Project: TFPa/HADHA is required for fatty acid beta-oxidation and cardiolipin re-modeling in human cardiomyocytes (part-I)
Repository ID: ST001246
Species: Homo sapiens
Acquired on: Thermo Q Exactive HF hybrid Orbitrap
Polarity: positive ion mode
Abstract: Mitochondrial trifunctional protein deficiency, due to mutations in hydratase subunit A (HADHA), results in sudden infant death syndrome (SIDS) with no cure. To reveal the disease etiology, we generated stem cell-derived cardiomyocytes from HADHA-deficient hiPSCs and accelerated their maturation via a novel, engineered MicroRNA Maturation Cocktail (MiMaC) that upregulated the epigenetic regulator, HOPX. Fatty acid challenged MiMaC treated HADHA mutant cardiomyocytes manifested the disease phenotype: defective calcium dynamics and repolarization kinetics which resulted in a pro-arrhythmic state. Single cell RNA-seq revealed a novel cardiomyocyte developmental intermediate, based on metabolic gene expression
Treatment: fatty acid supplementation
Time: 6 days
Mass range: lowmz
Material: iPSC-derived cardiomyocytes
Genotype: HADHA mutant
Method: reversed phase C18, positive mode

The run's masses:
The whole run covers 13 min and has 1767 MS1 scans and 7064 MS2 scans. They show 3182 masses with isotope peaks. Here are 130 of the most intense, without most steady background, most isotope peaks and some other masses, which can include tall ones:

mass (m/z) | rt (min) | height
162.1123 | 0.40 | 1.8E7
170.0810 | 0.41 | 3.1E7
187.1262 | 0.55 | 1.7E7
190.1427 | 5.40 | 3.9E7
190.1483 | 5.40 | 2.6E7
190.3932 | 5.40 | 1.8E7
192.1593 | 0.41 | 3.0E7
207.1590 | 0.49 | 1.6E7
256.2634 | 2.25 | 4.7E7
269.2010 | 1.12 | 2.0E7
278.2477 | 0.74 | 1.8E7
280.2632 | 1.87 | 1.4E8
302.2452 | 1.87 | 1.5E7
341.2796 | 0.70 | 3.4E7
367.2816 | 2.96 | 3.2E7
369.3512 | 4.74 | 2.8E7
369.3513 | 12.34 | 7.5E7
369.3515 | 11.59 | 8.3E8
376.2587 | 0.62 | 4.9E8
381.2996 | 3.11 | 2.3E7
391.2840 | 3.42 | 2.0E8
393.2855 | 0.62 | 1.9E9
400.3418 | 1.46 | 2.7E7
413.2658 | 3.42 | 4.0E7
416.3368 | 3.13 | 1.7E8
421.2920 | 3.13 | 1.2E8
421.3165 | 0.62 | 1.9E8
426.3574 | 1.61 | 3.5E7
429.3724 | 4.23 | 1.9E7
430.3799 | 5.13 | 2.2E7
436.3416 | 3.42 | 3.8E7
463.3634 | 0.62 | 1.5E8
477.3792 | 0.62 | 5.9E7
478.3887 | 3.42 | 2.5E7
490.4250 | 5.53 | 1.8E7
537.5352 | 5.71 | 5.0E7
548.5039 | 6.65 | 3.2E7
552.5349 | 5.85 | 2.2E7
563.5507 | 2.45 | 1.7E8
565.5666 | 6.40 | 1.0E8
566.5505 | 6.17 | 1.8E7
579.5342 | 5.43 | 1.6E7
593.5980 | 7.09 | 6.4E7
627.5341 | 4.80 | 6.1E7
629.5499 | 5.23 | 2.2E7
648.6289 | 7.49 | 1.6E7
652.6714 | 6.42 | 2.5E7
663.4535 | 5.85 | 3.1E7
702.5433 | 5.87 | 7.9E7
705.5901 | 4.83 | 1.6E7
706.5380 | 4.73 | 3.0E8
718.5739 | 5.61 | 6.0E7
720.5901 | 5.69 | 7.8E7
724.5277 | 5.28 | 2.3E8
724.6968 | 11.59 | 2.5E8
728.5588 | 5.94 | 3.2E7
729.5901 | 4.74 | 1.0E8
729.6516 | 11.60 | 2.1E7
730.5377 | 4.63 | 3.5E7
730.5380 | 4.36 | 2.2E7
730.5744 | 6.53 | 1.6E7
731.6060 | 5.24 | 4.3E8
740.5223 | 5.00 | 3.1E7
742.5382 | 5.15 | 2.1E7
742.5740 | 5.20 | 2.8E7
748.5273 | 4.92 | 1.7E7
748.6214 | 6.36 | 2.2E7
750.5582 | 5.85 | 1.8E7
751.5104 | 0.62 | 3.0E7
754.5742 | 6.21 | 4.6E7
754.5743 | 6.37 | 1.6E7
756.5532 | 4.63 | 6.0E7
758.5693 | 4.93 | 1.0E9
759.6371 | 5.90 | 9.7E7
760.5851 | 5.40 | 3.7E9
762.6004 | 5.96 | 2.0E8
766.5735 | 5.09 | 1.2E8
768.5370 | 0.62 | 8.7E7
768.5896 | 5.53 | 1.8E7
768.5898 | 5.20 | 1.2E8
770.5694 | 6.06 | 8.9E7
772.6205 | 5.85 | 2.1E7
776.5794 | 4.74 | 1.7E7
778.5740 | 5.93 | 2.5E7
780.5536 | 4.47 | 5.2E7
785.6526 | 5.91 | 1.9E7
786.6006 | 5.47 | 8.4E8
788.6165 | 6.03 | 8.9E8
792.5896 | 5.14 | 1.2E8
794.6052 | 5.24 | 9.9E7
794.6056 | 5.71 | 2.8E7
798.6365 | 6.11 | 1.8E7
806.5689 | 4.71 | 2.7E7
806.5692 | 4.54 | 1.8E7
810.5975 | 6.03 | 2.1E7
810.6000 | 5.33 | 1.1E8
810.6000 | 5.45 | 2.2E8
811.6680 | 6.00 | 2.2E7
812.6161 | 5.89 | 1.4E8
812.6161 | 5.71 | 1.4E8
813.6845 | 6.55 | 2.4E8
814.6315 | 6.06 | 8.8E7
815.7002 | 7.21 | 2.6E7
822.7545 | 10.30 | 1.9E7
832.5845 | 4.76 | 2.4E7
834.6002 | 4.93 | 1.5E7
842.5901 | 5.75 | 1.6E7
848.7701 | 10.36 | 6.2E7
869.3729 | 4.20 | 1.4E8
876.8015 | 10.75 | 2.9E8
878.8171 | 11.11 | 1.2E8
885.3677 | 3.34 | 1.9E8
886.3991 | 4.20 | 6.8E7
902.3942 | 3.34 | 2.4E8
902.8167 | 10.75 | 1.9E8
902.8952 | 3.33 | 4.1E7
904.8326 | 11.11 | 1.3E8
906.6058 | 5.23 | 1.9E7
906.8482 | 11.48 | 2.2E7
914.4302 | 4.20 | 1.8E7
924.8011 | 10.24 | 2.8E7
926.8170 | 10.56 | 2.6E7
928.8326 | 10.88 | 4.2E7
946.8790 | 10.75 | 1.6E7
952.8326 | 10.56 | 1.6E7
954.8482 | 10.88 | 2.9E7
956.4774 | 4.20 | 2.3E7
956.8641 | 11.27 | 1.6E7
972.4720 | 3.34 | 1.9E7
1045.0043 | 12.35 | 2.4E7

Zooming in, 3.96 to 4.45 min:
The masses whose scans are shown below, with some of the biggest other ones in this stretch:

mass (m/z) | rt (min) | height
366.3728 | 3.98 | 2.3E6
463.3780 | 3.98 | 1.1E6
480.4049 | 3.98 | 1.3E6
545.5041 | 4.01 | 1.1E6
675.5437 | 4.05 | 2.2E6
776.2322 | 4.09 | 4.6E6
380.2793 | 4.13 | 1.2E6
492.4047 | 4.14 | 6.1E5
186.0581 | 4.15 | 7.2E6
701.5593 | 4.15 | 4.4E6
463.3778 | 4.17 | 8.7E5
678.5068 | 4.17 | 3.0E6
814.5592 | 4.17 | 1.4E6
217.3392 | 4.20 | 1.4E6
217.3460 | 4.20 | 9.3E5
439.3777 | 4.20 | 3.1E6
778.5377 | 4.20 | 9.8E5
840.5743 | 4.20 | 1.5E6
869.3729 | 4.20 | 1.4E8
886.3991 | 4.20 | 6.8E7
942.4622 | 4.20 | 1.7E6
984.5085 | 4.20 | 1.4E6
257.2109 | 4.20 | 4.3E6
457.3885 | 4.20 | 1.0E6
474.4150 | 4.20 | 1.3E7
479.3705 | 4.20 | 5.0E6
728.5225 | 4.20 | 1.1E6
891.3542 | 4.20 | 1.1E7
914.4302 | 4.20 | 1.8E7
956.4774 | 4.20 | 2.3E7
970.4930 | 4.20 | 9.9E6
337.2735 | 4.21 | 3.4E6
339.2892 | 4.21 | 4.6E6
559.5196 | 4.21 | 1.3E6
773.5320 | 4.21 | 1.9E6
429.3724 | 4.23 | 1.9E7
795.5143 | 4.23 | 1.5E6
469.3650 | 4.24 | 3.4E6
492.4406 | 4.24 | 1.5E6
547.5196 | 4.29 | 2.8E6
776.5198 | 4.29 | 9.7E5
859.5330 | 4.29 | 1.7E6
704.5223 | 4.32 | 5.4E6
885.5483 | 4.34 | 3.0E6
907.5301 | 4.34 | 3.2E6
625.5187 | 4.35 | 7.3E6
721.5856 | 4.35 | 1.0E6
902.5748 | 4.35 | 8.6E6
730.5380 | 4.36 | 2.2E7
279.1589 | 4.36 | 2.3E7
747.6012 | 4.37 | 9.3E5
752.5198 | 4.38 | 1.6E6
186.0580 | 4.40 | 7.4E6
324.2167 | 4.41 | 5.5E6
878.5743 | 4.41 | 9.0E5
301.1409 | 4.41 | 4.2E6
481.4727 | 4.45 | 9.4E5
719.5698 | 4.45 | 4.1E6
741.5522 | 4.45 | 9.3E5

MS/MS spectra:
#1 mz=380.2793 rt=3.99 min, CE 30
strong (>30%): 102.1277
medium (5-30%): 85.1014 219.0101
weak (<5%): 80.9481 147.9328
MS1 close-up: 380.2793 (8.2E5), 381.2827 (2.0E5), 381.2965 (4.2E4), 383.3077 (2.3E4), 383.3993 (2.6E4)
Ion formula probably C22H38NO4+. Confidence 0.69.
Peaks: m/z 102.1277 C6H16N+; m/z 85.1014 C6H13+

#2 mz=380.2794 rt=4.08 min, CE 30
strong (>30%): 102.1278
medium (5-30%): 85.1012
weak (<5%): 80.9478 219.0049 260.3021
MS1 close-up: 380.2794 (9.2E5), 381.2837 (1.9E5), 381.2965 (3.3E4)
Ion formula probably C22H38NO4+. Confidence 0.82.
Peaks: m/z 102.1278 C6H16N+; m/z 85.1012 C6H13+

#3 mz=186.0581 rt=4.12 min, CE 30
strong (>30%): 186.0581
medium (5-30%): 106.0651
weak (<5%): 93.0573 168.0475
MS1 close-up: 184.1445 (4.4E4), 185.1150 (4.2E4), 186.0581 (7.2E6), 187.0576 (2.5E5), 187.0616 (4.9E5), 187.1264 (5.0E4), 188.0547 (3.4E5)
Ion formula probably C8H12NO2S+. This spectrum alone may not be enough to confirm it. Confidence 0.81.
Peaks: m/z 186.0581 precursor; m/z 168.0475 C8H10NOS+ loss of H2O; m/z 106.0651 C7H8N+ loss of CH4O2S; m/z 93.0573 C6H7N+•

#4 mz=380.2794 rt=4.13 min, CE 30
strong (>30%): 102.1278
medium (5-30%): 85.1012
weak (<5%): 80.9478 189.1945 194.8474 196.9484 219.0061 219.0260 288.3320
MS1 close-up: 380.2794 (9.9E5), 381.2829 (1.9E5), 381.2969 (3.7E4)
Ion formula probably C22H38NO4+. Confidence 0.82.
Peaks: m/z 102.1278 C6H16N+; m/z 85.1012 C6H13+

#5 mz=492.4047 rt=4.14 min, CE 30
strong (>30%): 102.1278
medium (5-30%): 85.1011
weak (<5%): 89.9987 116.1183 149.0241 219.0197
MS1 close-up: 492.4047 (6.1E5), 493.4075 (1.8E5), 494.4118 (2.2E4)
Ion formula probably C30H54NO4+. Confidence 0.81.
Peaks: m/z 85.1011 C6H13+

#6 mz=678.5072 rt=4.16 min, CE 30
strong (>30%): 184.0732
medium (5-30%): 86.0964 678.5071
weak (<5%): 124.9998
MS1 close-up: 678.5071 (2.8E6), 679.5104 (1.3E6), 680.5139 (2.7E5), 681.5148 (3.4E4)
Ion C36H73NO8P+, likely [M+H]+ of C36H72NO8P; structure open. Confidence 1.00.
Peaks: m/z 678.5071 precursor; m/z 184.0732 C5H15NO4P+; m/z 124.9998 C2H6O4P+; m/z 86.0964 C5H12N+

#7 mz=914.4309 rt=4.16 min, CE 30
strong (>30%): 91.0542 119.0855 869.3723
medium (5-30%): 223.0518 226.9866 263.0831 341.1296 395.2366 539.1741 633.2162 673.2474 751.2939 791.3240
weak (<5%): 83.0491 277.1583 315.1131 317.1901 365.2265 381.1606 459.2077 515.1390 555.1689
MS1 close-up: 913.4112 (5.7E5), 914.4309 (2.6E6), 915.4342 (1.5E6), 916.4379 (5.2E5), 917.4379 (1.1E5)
Losses from the precursor: C2H7N to 869.3723. By mass alone: 119.0855 C9H11+, 91.0542 C7H7+. No confident formula. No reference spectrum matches.

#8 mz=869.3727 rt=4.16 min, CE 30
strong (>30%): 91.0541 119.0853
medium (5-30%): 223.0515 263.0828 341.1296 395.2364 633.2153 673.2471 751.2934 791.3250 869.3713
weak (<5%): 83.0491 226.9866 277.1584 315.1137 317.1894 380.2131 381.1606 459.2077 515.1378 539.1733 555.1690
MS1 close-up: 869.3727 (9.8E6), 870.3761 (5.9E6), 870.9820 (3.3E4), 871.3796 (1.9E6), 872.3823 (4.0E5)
Ion C53H59O7P2+, likely [M+H]+ of C53H58O7P2; structure open. Confidence 0.79.
Peaks: m/z 869.3713 precursor; m/z 791.3250 C47H53O7P2+ loss of C6H6; m/z 751.2934 C44H49O7P2+; m/z 673.2471 C38H43O7P2+; m/z 633.2153 C35H39O7P2+; m/z 555.1690 C29H33O7P2+; m/z 395.2364 C29H31O+; m/z 341.1296 C20H22O3P+; m/z 277.1584 C20H21O+; m/z 263.0828 C14H16O3P+; m/z 223.0515 C11H12O3P+; m/z 119.0853 C9H11+; m/z 91.0541 C7H7+
Candidates for C53H58O7P2 [M+H]+, with the chance of each: CC(C)(c1ccccc1)c1ccc(OP2OCC3(CO2)COP(=O)(Oc2ccc(C(C)(C)c4ccccc4)cc2C(C)(C)c2ccccc2)OC3)c(C(C)(C)c2ccccc2)c1 (in silico) (0.15); other (0.85)

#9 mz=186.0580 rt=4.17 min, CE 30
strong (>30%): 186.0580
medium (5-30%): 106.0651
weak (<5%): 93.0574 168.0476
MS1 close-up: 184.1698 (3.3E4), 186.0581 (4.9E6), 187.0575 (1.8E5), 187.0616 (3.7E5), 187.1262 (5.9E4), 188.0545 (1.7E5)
Ion formula probably C8H12NO2S+. This spectrum alone may not be enough to confirm it. Confidence 0.73.
Peaks: m/z 186.0580 precursor; m/z 168.0476 C8H10NOS+ loss of H2O; m/z 106.0651 C7H8N+ loss of CH4O2S; m/z 93.0574 C6H7N+•

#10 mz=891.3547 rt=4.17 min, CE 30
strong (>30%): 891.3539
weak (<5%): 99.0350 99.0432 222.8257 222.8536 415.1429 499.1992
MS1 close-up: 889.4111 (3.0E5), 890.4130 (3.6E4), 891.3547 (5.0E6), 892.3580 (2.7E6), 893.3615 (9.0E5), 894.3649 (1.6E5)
Elutes with scan 8, and the two masses fit one molecule, C53H58O7P2, as [M+H]+ there and [M+Na]+ here. That would make the ion C53H58NaO7P2+.
Peaks: m/z 891.3539 precursor; m/z 99.0432 C5H7O2+

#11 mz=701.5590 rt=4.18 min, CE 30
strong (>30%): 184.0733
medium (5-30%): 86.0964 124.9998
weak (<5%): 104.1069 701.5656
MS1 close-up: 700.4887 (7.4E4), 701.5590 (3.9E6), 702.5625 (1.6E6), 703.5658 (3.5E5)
[M+H]+ of SM 34:2;O2, C39H77N2O6P. Confidence 0.97.
Peaks: m/z 701.5656 precursor; m/z 184.0733 C5H15NO4P+; m/z 124.9998 C2H6O4P+; m/z 86.0964 C5H12N+

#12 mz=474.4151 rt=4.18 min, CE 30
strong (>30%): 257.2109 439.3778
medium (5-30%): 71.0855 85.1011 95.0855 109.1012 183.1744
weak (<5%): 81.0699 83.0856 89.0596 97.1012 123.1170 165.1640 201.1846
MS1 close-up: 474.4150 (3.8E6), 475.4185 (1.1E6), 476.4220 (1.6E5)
[M+NH4]+ of DG 12:0_12:0, C27H52O5 (rule-based lipid annotation).
Peaks: m/z 439.3778 C27H51O4+ loss of H2O + NH3; m/z 257.2109 C15H29O3+; m/z 201.1846 C12H25O2+; m/z 183.1744 C12H23O+; m/z 109.1012 C8H13+; m/z 95.0855 C7H11+; m/z 85.1011 C6H13+; m/z 83.0856 C6H11+; m/z 71.0855 C5H11+

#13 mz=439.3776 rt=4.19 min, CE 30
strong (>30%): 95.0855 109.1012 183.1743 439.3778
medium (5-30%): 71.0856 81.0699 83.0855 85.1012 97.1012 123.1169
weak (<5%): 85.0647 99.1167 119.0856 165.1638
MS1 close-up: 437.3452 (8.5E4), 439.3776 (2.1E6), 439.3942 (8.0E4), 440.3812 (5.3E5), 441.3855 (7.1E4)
Appears at about the same time as scan 12, and the two masses fit one molecule, C27H52O5, as [M+NH4]+ there and [M+H-H2O]+ here. So this ion is probably C27H51O4+.
Peaks: m/z 439.3778 precursor; m/z 183.1743 C12H23O+; m/z 165.1638 C12H21+; m/z 123.1169 C9H15+; m/z 109.1012 C8H13+; m/z 97.1012 C7H13+; m/z 95.0855 C7H11+; m/z 85.1012 C6H13+; m/z 83.0855 C6H11+; m/z 81.0699 C6H9+; m/z 71.0856 C5H11+

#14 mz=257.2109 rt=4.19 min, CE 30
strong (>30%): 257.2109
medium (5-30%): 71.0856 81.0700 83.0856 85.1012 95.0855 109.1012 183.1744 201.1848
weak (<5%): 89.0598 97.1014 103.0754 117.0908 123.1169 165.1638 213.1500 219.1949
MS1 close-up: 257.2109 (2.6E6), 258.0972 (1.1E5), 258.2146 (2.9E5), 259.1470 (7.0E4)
Comes out with scan 12, whose fragments include this mass, so it may be a piece formed before the scan. Going by this scan only: The ion is C15H29O3+. Confidence 1.00.
Peaks: m/z 257.2109 precursor; m/z 219.1949 C12H27O3+ loss of C3H2; m/z 201.1848 C12H25O2+ loss of C3H4O; m/z 183.1744 C12H23O+ loss of C3H6O2; m/z 165.1638 C12H21+ loss of C3H8O3; m/z 123.1169 C9H15+; m/z 117.0908 C6H13O2+; m/z 109.1012 C8H13+; m/z 103.0754 C5H11O2+; m/z 97.1014 C7H13+; m/z 95.0855 C7H11+; m/z 85.1012 C6H13+; m/z 83.0856 C6H11+; m/z 81.0700 C6H9+; m/z 71.0856 C5H11+

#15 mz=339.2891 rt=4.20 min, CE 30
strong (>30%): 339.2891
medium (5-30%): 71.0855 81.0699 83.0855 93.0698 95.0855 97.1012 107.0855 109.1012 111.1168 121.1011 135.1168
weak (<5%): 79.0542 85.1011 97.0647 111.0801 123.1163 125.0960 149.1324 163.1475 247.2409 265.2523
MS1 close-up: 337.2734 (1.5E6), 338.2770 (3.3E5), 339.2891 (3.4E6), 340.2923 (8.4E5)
The ion is C21H39O3+. Confidence 1.00. Likely class: Glycerolipids. Possibly formed in the source.
Peaks: m/z 339.2891 precursor; m/z 265.2523 C18H33O+ loss of C3H6O2; m/z 247.2409 C18H31+ loss of C3H8O3; m/z 163.1475 C12H19+; m/z 149.1324 C11H17+; m/z 135.1168 C10H15+; m/z 125.0960 C8H13O+; m/z 123.1163 C9H15+; m/z 121.1011 C9H13+; m/z 111.1168 C8H15+; m/z 111.0801 C7H11O+; m/z 109.1012 C8H13+; m/z 107.0855 C8H11+; m/z 97.1012 C7H13+; m/z 97.0647 C6H9O+; m/z 95.0855 C7H11+; m/z 93.0698 C7H9+; m/z 85.1011 C6H13+; m/z 83.0855 C6H11+; m/z 81.0699 C6H9+; m/z 79.0542 C6H7+; m/z 71.0855 C5H11+

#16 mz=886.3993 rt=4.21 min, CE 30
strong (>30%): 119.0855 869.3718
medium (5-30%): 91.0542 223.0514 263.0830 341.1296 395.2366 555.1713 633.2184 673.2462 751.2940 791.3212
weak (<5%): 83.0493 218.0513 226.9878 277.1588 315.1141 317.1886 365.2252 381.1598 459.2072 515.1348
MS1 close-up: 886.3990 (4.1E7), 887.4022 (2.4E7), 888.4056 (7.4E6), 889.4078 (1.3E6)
Comes out with scan 8, and together they fit one molecule, C53H58O7P2, as [M+H]+ there and [M+NH4]+ here. So this ion is probably C53H62NO7P2+.
Peaks: m/z 869.3718 C53H59O7P2+ loss of NH3; m/z 751.2940 C44H49O7P2+; m/z 673.2462 C38H43O7P2+; m/z 633.2184 C42H34O4P+; m/z 555.1713 C36H28O4P+; m/z 459.2072 C29H32O3P+; m/z 395.2366 C29H31O+; m/z 341.1296 C20H22O3P+; m/z 315.1141 C18H20O3P+; m/z 277.1588 C20H21O+; m/z 263.0830 C14H16O3P+; m/z 223.0514 C11H12O3P+; m/z 119.0855 C9H11+; m/z 91.0542 C7H7+
Candidates for C53H58O7P2 [M+NH4]+, with the chance of each: CC(C)(c1ccccc1)c1ccc(OP2OCC3(CO2)COP(=O)(Oc2ccc(C(C)(C)c4ccccc4)cc2C(C)(C)c2ccccc2)OC3)c(C(C)(C)c2ccccc2)c1 (in silico) (0.12); CC(C)(c1ccccc1)c1ccc(OP2(=O)OCC3(CO2)COP(=O)(c2ccc(C(C)(C)c4ccccc4)cc2C(C)(C)c2ccccc2)OC3)c(C(C)(C)c2ccccc2)c1 (in silico) (0.05); other (0.83)

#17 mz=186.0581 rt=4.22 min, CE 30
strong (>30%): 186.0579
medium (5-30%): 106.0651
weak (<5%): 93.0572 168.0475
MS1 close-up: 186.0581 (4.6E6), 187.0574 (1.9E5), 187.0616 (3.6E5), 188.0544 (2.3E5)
Ion formula probably C8H12NO2S+. This spectrum alone may not be enough to confirm it. Confidence 0.81.
Peaks: m/z 186.0579 precursor; m/z 168.0475 C8H10NOS+ loss of H2O; m/z 106.0651 C7H8N+ loss of CH4O2S; m/z 93.0572 C6H7N+•

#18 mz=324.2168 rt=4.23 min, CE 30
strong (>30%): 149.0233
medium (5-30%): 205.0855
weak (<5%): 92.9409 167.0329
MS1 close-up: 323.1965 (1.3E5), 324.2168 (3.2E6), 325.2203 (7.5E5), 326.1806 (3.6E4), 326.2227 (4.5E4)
Ion C18H30NO4+, likely [M+NH4]+ of C18H26O4; structure open. Confidence 0.98.
Peaks: m/z 149.0233 C8H5O3+
Candidates for C18H26O4 [M+NH4]+, with the chance of each: 1-O-butyl 2-O-hexyl benzene-1,2-dicarboxylate, CCCCCCOC(=O)c1ccccc1C(=O)OCCCC (0.18); other (0.82)

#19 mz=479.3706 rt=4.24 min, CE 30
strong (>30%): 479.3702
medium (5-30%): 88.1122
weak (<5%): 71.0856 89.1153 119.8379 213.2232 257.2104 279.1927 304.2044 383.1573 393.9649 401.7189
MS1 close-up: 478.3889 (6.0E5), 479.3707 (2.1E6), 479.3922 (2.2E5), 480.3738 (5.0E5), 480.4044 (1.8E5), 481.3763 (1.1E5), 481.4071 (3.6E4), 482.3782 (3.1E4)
Elutes with scan 12, and together they fit one molecule, C27H52O5, as [M+NH4]+ there and [M+Na]+ here. The ion is then C27H52NaO5+.

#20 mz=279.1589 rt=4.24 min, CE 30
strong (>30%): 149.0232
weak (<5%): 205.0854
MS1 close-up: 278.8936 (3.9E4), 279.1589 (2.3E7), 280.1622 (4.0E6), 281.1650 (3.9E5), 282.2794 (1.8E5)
[M+H]+ of C16H22O4; a weak lead is Dibutyl phthalate, CCCCOC(=O)c1ccccc1C(=O)OCCCC or something close to it. Confidence 0.58. Likely class: Benzene and substituted derivatives.
Peaks: m/z 149.0232 C8H5O3+
Candidates for C16H22O4 [M+H]+, with the chance of each: Dibutyl phthalate, CCCCOC(=O)c1ccccc1C(=O)OCCCC (0.44); Diisobutyl phthalate, CC(C)COC(=O)c1ccccc1C(=O)OCC(C)C (0.06); Octyl hydrogen phthalate, CCCCCCCCOC(=O)c1ccccc1C(=O)O (0.05); other (0.45)

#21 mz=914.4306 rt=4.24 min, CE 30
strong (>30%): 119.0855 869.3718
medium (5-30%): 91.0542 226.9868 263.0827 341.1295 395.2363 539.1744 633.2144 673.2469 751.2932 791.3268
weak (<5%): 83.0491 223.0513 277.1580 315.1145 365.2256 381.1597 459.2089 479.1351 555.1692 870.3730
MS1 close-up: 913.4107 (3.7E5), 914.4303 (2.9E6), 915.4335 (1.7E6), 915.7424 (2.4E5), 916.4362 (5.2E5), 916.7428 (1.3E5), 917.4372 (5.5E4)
Losses from the precursor: C2H7N to 869.3718. By mass alone: 119.0855 C9H11+, 91.0542 C7H7+. No confident formula. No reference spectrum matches.

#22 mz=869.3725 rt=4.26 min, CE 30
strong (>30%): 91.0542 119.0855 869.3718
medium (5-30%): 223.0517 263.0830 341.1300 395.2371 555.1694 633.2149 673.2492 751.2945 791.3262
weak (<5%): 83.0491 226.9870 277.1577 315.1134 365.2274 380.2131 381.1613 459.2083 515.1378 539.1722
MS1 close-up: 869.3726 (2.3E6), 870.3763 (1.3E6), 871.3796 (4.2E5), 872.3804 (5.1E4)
Ion C53H59O7P2+, likely [M+H]+ of C53H58O7P2; structure open. Confidence 0.79.
Peaks: m/z 869.3718 precursor; m/z 791.3262 C47H53O7P2+ loss of C6H6; m/z 751.2945 C44H49O7P2+; m/z 633.2149 C35H39O7P2+; m/z 555.1694 C29H33O7P2+; m/z 395.2371 C29H31O+; m/z 381.1613 C23H26O3P+; m/z 341.1300 C20H22O3P+; m/z 277.1577 C20H21O+; m/z 263.0830 C14H16O3P+; m/z 223.0517 C11H12O3P+; m/z 119.0855 C9H11+; m/z 91.0542 C7H7+
Candidates for C53H58O7P2 [M+H]+, with the chance of each: CC(C)(c1ccccc1)c1ccc(OP2OCC3(CO2)COP(=O)(Oc2ccc(C(C)(C)c4ccccc4)cc2C(C)(C)c2ccccc2)OC3)c(C(C)(C)c2ccccc2)c1 (in silico) (0.15); other (0.85)

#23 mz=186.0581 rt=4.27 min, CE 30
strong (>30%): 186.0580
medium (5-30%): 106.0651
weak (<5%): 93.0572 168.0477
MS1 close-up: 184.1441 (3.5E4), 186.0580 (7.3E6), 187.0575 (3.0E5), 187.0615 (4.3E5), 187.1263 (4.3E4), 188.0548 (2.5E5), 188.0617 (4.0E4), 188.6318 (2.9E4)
Ion formula probably C8H12NO2S+. This spectrum alone may not be enough to confirm it. Confidence 0.77.
Peaks: m/z 186.0580 precursor; m/z 168.0477 C8H10NOS+ loss of H2O; m/z 106.0651 C7H8N+ loss of CH4O2S; m/z 93.0572 C6H7N+•

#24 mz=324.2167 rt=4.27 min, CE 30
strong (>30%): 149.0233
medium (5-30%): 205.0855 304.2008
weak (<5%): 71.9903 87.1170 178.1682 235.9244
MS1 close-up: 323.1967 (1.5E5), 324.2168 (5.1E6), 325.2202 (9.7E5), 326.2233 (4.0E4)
Ion formula probably C18H30NO4+. Confidence 0.68. Likely class: Benzene and substituted derivatives.
Peaks: m/z 149.0233 C8H5O3+

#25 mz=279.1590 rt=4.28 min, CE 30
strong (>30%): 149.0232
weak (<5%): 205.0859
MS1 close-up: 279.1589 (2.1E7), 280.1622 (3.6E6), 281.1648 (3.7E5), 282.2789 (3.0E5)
[M+H]+ of C16H22O4; a weak lead is Dibutyl phthalate, CCCCOC(=O)c1ccccc1C(=O)OCCCC or something close to it. Confidence 0.57. Likely class: Benzene and substituted derivatives.
Peaks: m/z 149.0232 C8H5O3+
Candidates for C16H22O4 [M+H]+, with the chance of each: Dibutyl phthalate, CCCCOC(=O)c1ccccc1C(=O)OCCCC (0.44); Diisobutyl phthalate, CC(C)COC(=O)c1ccccc1C(=O)OCC(C)C (0.06); Octyl hydrogen phthalate, CCCCCCCCOC(=O)c1ccccc1C(=O)O (0.05); MEHP, CCCCC(CC)COC(=O)c1ccccc1C(=O)O (0.04); other (0.41)

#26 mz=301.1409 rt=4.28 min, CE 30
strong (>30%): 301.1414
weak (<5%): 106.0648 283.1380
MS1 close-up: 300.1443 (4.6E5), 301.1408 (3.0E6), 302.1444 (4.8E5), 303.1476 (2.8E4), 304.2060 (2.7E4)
The ion is C16H22NaO4+. A better scan would help confirm this.

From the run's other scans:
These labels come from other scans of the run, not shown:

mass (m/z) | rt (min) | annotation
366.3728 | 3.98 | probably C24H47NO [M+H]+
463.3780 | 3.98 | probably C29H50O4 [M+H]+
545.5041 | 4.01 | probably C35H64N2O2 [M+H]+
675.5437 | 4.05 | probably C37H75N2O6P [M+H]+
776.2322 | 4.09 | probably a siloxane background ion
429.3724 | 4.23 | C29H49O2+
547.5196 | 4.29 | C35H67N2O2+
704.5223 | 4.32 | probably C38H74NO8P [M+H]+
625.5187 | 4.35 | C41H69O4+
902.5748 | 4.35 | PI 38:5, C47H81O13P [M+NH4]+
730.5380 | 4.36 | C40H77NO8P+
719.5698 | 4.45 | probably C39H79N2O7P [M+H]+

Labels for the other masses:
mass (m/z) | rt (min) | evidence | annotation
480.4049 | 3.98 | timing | probably [M+NH4]+ of the molecule that gives 463.3780 (C29H50O4)
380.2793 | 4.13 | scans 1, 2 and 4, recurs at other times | tentatively C22H38NO4+ (perhaps background, or a peak's tail)
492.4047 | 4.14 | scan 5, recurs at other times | tentatively C30H54NO4+ (perhaps background, or a peak's tail)
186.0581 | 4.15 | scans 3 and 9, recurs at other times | tentatively C8H12NO2S+ (perhaps background, or a peak's tail)
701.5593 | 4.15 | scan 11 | SM 34:2;O2, C39H77N2O6P [M+H]+
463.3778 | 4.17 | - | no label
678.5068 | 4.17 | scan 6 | probably C36H72NO8P [M+H]+
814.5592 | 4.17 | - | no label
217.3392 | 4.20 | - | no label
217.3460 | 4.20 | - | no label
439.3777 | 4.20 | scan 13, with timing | probably [M+H-H2O]+ of the molecule that gives 474.4150 (DG 12:0_12:0)
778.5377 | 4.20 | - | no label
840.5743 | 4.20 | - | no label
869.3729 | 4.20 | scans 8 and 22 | probably C53H58O7P2 [M+H]+
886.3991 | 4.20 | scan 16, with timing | probably [M+NH4]+ of the molecule that gives 869.3729 (C53H58O7P2)
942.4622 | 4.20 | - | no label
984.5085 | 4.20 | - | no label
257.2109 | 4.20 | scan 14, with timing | C15H29O3+, probably an in-source fragment of the molecule that gives 474.4150 (DG 12:0_12:0)
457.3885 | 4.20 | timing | probably [M+H]+ of the molecule that gives 474.4150 (DG 12:0_12:0)
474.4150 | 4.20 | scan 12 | DG 12:0_12:0, C27H52O5 [M+NH4]+
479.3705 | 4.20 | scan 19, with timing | probably [M+Na]+ of the molecule that gives 474.4150 (DG 12:0_12:0)
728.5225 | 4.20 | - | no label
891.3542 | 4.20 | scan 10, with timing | probably [M+Na]+ of the molecule that gives 869.3729 (C53H58O7P2)
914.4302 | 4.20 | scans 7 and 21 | no label
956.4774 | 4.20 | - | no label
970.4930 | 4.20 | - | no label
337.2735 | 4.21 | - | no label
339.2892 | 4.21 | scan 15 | C21H39O3+
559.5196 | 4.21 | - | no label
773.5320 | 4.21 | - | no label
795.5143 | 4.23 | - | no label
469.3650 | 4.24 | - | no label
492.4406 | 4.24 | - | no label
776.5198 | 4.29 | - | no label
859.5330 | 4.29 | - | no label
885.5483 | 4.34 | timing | probably [M+H]+ of the molecule that gives 902.5748 (PI 38:5)
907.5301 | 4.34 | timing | probably [M+Na]+ of the molecule that gives 902.5748 (PI 38:5)
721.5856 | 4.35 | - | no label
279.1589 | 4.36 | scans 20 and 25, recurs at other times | tentatively Dibutyl phthalate or an isomer, C16H22O4 [M+H]+, usually a lab contaminant (perhaps background, or a peak's tail)
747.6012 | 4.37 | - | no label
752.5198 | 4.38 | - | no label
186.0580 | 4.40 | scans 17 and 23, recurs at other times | tentatively C8H12NO2S+ (perhaps background, or a peak's tail)
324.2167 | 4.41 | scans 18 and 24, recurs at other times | probably C18H26O4 [M+NH4]+ (perhaps background, or a peak's tail)
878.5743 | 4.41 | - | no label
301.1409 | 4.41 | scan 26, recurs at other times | probably C16H22NaO4+ (perhaps background, or a peak's tail)
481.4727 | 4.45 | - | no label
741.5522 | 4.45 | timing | probably [M+Na]+ of the molecule that gives 719.5698 (C39H79N2O7P)

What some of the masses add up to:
- At 3.98 min, 2 masses probably come from one molecule, C29H50O4: 463.3780 [M+H]+ and 480.4049 [M+NH4]+.
- At 4.20 min, 3 masses probably come from one molecule, C53H58O7P2: 869.3729 [M+H]+, 891.3542 [M+Na]+ and 886.3991 [M+NH4]+.
- At 4.20 min, 5 masses probably come from one molecule, DG 12:0_12:0 (C27H52O5): 474.4150 [M+NH4]+, 457.3885 [M+H]+, 479.3705 [M+Na]+, 439.3777 [M+H-H2O]+ and 257.2109 fragment.
- At 4.35 min, 3 masses probably come from one molecule, PI 38:5 (C47H81O13P): 902.5748 [M+NH4]+, 885.5483 [M+H]+ and 907.5301 [M+Na]+.
- At 4.45 min, 2 masses probably come from one molecule, C39H79N2O7P: 719.5698 [M+H]+ and 741.5522 [M+Na]+.